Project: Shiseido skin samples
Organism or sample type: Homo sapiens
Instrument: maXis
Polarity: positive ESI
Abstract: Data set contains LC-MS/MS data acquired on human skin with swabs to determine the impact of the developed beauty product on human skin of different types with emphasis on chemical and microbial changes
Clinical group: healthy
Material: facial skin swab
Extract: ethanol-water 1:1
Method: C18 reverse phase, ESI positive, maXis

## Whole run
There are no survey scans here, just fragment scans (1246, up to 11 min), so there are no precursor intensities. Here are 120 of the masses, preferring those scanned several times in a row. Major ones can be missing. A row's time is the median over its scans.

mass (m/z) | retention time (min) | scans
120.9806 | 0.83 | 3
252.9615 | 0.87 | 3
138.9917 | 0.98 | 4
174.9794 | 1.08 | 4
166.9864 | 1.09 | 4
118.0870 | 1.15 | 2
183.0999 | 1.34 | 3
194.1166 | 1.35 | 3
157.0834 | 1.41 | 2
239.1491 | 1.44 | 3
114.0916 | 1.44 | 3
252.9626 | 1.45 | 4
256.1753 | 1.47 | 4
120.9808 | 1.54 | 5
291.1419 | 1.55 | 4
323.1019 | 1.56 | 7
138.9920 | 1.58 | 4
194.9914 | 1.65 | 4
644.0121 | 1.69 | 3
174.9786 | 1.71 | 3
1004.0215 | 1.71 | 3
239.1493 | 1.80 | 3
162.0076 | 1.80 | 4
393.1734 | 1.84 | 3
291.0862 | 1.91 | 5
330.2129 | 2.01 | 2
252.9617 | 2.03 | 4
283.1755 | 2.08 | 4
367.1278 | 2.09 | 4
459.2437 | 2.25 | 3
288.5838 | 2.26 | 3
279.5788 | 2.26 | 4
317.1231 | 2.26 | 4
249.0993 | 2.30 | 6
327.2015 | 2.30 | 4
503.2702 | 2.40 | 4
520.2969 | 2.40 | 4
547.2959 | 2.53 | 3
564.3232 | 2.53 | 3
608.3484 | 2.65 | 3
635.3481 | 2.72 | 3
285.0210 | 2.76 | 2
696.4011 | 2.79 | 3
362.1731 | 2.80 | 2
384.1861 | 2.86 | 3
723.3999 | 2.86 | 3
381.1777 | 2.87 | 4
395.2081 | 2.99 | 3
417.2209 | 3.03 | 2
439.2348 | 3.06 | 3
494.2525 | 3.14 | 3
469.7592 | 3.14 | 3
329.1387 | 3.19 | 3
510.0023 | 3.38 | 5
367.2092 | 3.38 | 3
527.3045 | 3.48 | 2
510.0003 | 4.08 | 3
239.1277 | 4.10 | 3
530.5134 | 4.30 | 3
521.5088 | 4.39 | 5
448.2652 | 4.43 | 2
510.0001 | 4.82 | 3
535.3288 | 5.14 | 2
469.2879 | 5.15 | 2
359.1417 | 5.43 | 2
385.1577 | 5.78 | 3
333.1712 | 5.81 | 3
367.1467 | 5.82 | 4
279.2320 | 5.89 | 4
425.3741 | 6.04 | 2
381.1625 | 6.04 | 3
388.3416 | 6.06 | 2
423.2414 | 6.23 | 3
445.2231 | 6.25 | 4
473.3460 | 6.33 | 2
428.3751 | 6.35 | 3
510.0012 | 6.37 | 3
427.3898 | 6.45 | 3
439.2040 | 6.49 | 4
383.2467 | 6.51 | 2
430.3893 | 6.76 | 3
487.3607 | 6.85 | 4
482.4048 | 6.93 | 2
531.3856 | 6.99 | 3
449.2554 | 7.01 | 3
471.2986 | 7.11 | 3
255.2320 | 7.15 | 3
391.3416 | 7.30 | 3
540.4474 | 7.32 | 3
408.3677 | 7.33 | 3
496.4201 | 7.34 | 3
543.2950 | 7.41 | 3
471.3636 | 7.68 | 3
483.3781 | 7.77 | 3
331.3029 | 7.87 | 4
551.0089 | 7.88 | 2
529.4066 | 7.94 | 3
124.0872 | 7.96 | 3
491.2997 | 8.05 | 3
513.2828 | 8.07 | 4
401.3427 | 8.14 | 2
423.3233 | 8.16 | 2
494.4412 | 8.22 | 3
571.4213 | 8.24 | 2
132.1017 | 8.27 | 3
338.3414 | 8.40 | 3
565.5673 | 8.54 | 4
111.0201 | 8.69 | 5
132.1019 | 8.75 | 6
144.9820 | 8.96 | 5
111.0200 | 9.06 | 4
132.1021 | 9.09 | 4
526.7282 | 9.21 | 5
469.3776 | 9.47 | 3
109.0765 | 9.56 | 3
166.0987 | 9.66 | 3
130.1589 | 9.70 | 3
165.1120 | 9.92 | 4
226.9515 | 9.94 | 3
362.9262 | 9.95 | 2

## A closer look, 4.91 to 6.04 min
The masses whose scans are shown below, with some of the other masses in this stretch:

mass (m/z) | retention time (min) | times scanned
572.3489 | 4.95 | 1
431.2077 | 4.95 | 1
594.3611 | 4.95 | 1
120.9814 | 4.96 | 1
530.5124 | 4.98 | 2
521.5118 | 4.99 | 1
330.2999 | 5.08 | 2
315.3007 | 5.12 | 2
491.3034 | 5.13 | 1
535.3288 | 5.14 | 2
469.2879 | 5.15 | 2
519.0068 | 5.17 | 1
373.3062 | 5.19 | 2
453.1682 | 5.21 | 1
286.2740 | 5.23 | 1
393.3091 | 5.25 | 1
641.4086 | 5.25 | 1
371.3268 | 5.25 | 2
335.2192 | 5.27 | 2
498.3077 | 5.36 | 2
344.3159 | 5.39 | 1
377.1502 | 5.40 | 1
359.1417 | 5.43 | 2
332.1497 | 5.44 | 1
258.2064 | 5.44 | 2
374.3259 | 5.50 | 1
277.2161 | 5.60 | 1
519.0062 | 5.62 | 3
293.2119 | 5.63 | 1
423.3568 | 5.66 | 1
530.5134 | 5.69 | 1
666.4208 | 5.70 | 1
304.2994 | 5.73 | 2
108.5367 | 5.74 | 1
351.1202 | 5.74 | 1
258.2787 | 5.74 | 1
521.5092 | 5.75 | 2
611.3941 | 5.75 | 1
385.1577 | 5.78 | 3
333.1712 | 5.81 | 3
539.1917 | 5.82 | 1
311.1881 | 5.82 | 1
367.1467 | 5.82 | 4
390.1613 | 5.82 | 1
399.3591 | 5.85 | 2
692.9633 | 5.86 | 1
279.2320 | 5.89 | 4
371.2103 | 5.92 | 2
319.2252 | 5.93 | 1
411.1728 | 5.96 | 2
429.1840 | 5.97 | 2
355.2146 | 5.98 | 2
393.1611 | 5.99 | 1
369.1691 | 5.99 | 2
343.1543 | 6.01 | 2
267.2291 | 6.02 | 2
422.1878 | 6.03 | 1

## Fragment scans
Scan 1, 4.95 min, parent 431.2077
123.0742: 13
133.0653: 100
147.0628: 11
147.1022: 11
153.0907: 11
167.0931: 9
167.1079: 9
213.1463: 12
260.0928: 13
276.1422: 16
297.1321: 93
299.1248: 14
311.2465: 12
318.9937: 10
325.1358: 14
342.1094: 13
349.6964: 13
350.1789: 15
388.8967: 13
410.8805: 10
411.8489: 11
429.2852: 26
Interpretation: Best ion formula, uncertain: C24H31O7+. (p = 0.60).
Peaks:
- 299.1248 C18H19O4+ (C6H12O3 lost)
- 297.1321 C15H21O6+ (C9H10O lost)
- 213.1463 C12H21O3+
- 167.1079 C10H15O2+
- 167.0931 C6H15O5+
- 153.0907 C9H13O2+
- 147.1022 C7H15O3+
- 133.0653 C9H9O+

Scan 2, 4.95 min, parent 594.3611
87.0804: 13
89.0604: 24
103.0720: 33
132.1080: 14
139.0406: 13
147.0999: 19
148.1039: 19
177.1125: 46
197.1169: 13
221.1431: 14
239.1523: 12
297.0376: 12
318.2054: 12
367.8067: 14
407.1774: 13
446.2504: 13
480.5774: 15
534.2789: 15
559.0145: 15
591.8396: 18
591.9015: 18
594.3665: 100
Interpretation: By mass alone: 89.0604 C4H9O2+. Commonly read as 89.0604 (polyethylene glycol unit), though other structures fit.

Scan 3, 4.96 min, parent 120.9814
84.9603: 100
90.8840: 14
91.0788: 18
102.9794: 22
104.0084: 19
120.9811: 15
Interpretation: Reads as inorganic or metal-containing ion. This scan alone may not settle the call. (p = 0.75)

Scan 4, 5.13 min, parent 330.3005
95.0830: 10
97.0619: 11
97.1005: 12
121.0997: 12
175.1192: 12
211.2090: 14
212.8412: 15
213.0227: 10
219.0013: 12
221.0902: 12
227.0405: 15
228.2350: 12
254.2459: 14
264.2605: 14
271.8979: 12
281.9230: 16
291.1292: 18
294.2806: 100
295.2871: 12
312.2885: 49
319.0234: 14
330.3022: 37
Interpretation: Best ion formula, uncertain: C19H40NO3+. (p = 0.88).
Peaks:
- 330.3022 C19H40NO3+ (precursor)
- 312.2885 C19H38NO2+ (H2O lost)
- 294.2806 C19H36NO+ (2 H2O lost)
- 254.2459 C16H32NO+ (C3H8O2 lost)
- 228.2350 C14H30NO+ (C5H10O2 lost)
- 121.0997 C9H13+
- 97.1005 C7H13+

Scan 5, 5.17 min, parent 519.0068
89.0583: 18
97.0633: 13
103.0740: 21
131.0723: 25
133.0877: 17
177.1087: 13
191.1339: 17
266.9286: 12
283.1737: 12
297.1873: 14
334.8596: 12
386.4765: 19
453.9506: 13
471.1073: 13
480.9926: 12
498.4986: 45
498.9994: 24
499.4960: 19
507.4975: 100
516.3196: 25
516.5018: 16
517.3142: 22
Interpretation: Mass differences fit HF to 498.9994. By mass alone: 89.0583 C4H9O2+. Commonly read as 89.0583 (polyethylene glycol unit), though other structures fit.

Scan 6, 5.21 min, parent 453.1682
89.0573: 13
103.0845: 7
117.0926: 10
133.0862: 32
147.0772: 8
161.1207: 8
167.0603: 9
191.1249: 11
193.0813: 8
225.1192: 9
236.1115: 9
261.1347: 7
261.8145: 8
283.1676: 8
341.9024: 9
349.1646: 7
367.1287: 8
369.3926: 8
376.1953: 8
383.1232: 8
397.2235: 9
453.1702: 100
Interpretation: No annotation.

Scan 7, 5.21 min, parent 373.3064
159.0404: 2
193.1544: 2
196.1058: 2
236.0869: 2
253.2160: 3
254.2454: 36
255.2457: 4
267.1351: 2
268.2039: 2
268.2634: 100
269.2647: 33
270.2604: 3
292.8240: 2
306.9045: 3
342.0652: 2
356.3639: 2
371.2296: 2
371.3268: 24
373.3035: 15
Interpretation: Likely CCCCCCCCCCCCCC(=O)NCCN(CCO)CC(=O)O or a close isomer (C20H40N2O4, [M+H]+). (p = 0.76). Class: Carboxylic acids and derivatives. This scan alone may not settle the call.
Peaks:
- 373.3035 C20H41N2O4+ (precursor)
- 268.2634 C17H34NO+ (C3H7NO3 lost)
- 254.2454 C16H32NO+ (C4H9NO3 lost)

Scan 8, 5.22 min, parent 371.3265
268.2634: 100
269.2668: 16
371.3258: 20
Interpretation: Best ion formula, uncertain: C21H43N2O3+. (p = 0.77).
Peaks:
- 371.3258 C21H43N2O3+ (precursor)
- 268.2634 C17H34NO+ (C4H9NO2 lost)

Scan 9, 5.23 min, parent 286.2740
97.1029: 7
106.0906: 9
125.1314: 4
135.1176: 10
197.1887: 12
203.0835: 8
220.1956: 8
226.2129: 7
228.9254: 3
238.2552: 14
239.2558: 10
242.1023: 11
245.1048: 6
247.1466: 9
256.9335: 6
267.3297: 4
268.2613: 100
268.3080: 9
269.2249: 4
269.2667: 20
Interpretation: Ion C17H36NO2+, likely [M+H]+ of C17H35NO2; structure open. This scan alone may not settle the call. (p = 0.85).
Peaks:
- 268.2613 C17H34NO+ (H2O lost)
- 238.2552 C16H32N+ (CH4O2 lost)
- 197.1887 C13H25O+ (C4H11NO lost)
- 135.1176 C10H15+
- 125.1314 C9H17+ (C8H19NO2 lost)
- 97.1029 C7H13+ (C10H23NO2 lost)

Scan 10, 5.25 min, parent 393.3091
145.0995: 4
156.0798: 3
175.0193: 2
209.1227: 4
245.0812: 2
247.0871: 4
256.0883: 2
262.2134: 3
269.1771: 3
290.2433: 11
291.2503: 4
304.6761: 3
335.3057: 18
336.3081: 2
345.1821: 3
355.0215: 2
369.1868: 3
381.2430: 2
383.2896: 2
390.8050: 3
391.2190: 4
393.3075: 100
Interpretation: Best ion formula, uncertain: C21H42N2NaO3+. This scan alone may not settle the call.

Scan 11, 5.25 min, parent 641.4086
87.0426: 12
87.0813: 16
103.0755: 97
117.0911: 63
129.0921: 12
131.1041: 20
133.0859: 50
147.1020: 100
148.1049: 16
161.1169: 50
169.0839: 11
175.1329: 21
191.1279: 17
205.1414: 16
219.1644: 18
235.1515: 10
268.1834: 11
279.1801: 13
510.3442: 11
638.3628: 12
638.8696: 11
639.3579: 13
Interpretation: By mass alone: 87.0426 C4H7O2+.

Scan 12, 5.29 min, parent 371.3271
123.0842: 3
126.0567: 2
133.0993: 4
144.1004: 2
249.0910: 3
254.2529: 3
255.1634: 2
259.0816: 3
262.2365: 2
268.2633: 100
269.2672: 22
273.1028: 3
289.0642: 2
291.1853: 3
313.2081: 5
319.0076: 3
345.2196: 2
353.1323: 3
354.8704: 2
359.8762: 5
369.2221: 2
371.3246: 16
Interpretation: Best ion formula, uncertain: C21H43N2O3+. This scan alone may not settle the call. (p = 0.82).
Peaks:
- 371.3246 C21H43N2O3+ (precursor)
- 268.2633 C17H34NO+ (C4H9NO2 lost)

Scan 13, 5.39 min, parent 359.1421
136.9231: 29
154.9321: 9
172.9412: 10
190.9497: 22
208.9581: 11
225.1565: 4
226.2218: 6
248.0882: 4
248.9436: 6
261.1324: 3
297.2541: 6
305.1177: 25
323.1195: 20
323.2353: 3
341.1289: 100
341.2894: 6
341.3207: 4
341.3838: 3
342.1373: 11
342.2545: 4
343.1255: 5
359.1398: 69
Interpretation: Mass differences fit H2O to 341.1289, 2 H2O to 323.1195. Candidate ion formulas, none certain: C19H23N2O3S+ 0.27.

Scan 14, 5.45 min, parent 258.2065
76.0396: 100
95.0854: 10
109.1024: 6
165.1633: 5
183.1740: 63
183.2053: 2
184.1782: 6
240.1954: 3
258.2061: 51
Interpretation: The ion is C14H28NO3+. (p = 1.00). Class: Carboxylic acids and derivatives.
Peaks:
- 258.2061 C14H28NO3+ (precursor)
- 183.1740 C12H23O+ (C2H5NO2 lost)
- 165.1633 C12H21+ (C2H7NO3 lost)
- 109.1024 C8H13+ (C6H15NO3 lost)
- 95.0854 C7H11+ (C7H17NO3 lost)
- 76.0396 C2H6NO2+ (C12H22O lost)

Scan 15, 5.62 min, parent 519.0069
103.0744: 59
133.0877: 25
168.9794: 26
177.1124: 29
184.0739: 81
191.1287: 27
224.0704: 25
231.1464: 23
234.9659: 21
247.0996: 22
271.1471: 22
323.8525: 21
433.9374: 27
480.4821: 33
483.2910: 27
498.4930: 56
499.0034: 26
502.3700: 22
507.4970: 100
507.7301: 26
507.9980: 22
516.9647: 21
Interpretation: Mass differences fit HF to 499.0034.

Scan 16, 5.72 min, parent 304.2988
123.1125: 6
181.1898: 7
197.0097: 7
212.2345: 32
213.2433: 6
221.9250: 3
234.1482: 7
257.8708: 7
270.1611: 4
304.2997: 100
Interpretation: The ion is C21H38N+. This scan alone may not settle the call.

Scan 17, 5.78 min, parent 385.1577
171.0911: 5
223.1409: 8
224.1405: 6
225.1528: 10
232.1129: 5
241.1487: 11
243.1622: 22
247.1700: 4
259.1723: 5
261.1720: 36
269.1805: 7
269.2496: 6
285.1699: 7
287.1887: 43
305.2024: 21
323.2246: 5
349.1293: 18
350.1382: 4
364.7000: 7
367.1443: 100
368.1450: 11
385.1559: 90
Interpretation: Mass differences fit H2O to 367.1443, SO3 to 305.2024. Candidate ion formulas, none certain: C21H25N2O3S+ 0.32.

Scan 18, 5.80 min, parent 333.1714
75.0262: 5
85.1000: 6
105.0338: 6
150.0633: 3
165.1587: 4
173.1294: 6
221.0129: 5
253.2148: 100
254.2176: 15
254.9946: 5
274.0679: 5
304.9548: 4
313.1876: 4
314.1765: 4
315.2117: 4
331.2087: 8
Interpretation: Tentatively C12-ae1s (tentative), CCCCCCCCCCCCOCCOS(=O)(=O)O or a related isomer (C14H30O5S, [M+Na]+). (p = 0.61). Class: Organic sulfuric acids and derivatives.
Peaks:
- 253.2148 C14H30NaO2+ (SO3 lost)
- 105.0338 C7H5O+
- 85.1000 C6H13+
- 75.0262 C3H7S+

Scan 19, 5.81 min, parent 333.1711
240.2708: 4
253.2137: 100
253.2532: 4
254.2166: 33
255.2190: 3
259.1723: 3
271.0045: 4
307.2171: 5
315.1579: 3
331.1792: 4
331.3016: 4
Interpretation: Tentatively C12-ae1s (tentative), CCCCCCCCCCCCOCCOS(=O)(=O)O or a related isomer (C14H30O5S, [M+Na]+). (p = 0.59). Class: Organic sulfuric acids and derivatives. This scan alone may not settle the call.
Peaks:
- 253.2137 C14H30NaO2+ (SO3 lost)

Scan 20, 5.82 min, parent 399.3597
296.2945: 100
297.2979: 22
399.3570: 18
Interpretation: Likely pendecamaine, CCCCCCCCCCCCCCCC(=O)NCCC[N+](C)(C)CC(=O)[O-] or a close isomer (C23H46N2O3, [M+H]+). (p = 0.80). Class: Carboxylic acids and derivatives.
Peaks:
- 399.3570 C23H47N2O3+ (precursor)
- 296.2945 C19H38NO+ (C4H9NO2 lost)

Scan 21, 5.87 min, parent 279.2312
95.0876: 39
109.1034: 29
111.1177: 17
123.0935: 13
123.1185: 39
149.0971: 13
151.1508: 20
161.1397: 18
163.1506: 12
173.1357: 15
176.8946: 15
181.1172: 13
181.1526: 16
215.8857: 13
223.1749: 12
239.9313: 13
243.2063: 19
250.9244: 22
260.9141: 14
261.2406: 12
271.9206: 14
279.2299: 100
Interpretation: Best ion formula, uncertain: C18H31O2+. This scan alone may not settle the call. Much of the strong signal is not assigned to this ion.

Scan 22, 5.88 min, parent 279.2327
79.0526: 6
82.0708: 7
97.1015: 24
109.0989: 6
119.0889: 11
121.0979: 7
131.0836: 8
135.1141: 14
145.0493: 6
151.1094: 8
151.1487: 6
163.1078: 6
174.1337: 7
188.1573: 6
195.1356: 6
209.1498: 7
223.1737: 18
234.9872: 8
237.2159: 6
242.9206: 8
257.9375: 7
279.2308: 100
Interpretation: Best ion formula, uncertain: C18H31O2+.

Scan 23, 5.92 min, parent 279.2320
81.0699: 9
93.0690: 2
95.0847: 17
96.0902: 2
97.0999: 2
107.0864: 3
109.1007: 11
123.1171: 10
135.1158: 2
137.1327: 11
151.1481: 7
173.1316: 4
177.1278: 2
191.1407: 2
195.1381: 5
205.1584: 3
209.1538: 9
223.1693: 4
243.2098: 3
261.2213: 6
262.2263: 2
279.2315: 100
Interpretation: Level 3: C18H30O2 | [M+H]+ | FA 18:3 or isomer. Compound class: fatty acid.
Peaks:
- 279.2315 C18H31O2+ (precursor)
- 261.2213 C18H29O+ (H2O lost)
- 243.2098 C18H27+ (2 H2O lost)
- 223.1693 C14H23O2+ (C4H8 lost)
- 209.1538 C13H21O2+ (C5H10 lost)
- 205.1584 C14H21O+ (C4H10O lost)
- 195.1381 C12H19O2+ (C6H12 lost)
- 177.1278 C12H17O+ (C6H14O lost)
- 151.1481 C11H19+ (C7H12O2 lost)
- 137.1327 C10H17+ (C8H14O2 lost)
- 135.1158 C10H15+ (C8H16O2 lost)
- 123.1171 C9H15+ (C9H16O2 lost)
- 109.1007 C8H13+ (C10H18O2 lost)
- 107.0864 C8H11+ (C10H20O2 lost)
- 97.0999 C7H13+ (C11H18O2 lost)
- 95.0847 C7H11+ (C11H20O2 lost)
- 93.0690 C7H9+ (C11H22O2 lost)
- 81.0699 C6H9+ (C12H22O2 lost)

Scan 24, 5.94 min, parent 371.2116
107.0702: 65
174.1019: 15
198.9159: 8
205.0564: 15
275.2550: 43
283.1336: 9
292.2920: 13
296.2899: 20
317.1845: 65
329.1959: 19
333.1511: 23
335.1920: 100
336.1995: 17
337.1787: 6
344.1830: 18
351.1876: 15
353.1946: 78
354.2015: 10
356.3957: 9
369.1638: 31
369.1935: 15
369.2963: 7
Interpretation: Mass differences fit 2 H2O to 335.1920. By mass alone: 107.0702 C4H11O3+.

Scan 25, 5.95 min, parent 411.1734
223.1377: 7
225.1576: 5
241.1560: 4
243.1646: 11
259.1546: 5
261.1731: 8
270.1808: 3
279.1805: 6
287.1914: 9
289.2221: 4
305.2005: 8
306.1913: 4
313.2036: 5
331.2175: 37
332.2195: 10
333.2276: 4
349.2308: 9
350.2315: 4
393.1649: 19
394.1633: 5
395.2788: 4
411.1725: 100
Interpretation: Mass differences fit H2O to 393.1649, SO3 to 331.2175. Candidate ion formulas, none certain: C23H27N2O3S+ 0.35.

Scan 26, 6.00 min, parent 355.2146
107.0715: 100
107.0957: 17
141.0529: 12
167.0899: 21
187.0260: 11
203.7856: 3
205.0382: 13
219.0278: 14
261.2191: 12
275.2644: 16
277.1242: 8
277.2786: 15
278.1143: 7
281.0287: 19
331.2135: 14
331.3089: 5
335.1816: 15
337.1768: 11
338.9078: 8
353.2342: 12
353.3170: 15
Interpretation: Best ion formula, uncertain: C16H35O6S+. This scan alone may not settle the call.

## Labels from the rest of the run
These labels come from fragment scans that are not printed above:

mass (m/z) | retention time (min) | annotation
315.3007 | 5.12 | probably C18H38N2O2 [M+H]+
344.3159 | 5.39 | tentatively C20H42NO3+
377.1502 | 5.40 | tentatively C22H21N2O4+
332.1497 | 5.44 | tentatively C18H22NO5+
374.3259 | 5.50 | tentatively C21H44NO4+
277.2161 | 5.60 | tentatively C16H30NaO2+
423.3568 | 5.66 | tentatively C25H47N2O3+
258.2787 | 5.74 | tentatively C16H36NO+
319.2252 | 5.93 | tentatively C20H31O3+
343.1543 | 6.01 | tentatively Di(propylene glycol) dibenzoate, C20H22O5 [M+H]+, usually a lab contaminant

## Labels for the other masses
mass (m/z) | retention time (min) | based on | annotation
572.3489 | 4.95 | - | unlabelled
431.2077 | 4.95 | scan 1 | tentatively C24H31O7+
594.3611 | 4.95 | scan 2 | unlabelled
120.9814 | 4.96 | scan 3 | probably an inorganic or metal-containing ion
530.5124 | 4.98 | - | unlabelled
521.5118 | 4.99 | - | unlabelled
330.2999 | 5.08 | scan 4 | tentatively C19H40NO3+
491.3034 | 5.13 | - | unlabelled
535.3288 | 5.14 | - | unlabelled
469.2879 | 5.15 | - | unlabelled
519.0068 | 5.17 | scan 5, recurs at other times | unlabelled (perhaps background, or a peak's tail)
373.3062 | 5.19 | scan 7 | likely CCCCCCCCCCCCCC(=O)NCCN(CCO)CC(=O)O or an isomer, C20H40N2O4 [M+H]+, usually a lab contaminant
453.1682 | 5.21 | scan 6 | unlabelled
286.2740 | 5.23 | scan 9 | probably C17H35NO2 [M+H]+
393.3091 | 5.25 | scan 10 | tentatively C21H42N2NaO3+
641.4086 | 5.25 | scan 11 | unlabelled
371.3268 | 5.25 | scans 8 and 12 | tentatively C21H43N2O3+
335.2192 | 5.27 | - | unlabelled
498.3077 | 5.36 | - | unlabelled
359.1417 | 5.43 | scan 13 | unlabelled
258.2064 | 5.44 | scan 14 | C14H28NO3+
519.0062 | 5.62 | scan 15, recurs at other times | unlabelled (perhaps background, or a peak's tail)
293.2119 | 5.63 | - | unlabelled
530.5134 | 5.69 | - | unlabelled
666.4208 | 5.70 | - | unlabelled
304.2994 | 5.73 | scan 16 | probably C21H38N+
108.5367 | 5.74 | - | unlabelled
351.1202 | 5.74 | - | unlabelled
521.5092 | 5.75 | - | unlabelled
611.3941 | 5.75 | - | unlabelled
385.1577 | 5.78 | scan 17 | unlabelled
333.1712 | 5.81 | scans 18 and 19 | tentatively C12-ae1s (tentative) or an isomer, C14H30O5S [M+Na]+, usually a lab contaminant
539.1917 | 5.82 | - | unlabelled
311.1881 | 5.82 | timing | probably [M+H]+ of the molecule that gives 333.1712 (tentatively C12-ae1s (tentative) or an isomer), usually a lab contaminant
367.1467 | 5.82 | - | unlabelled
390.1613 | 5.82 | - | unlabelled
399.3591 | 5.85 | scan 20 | likely pendecamaine or an isomer, C23H46N2O3 [M+H]+, usually a lab contaminant
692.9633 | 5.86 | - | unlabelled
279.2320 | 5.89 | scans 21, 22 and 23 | tentatively FA 18:3 or an isomer, C18H30O2 [M+H]+
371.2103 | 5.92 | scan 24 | unlabelled
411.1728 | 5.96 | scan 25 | unlabelled
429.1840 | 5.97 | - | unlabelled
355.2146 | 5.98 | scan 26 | tentatively C16H35O6S+
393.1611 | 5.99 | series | probably an ethoxylated polymer, in a series 44.026 Da apart in neutral mass
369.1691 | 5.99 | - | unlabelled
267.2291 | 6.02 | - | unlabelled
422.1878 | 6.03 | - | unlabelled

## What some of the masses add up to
- At 5.81 min, 2 masses probably come from one molecule, tentatively C12-ae1s (tentative) or an isomer (C14H30O5S), usually a lab contaminant: 333.1712 [M+Na]+ and 311.1881 [M+H]+.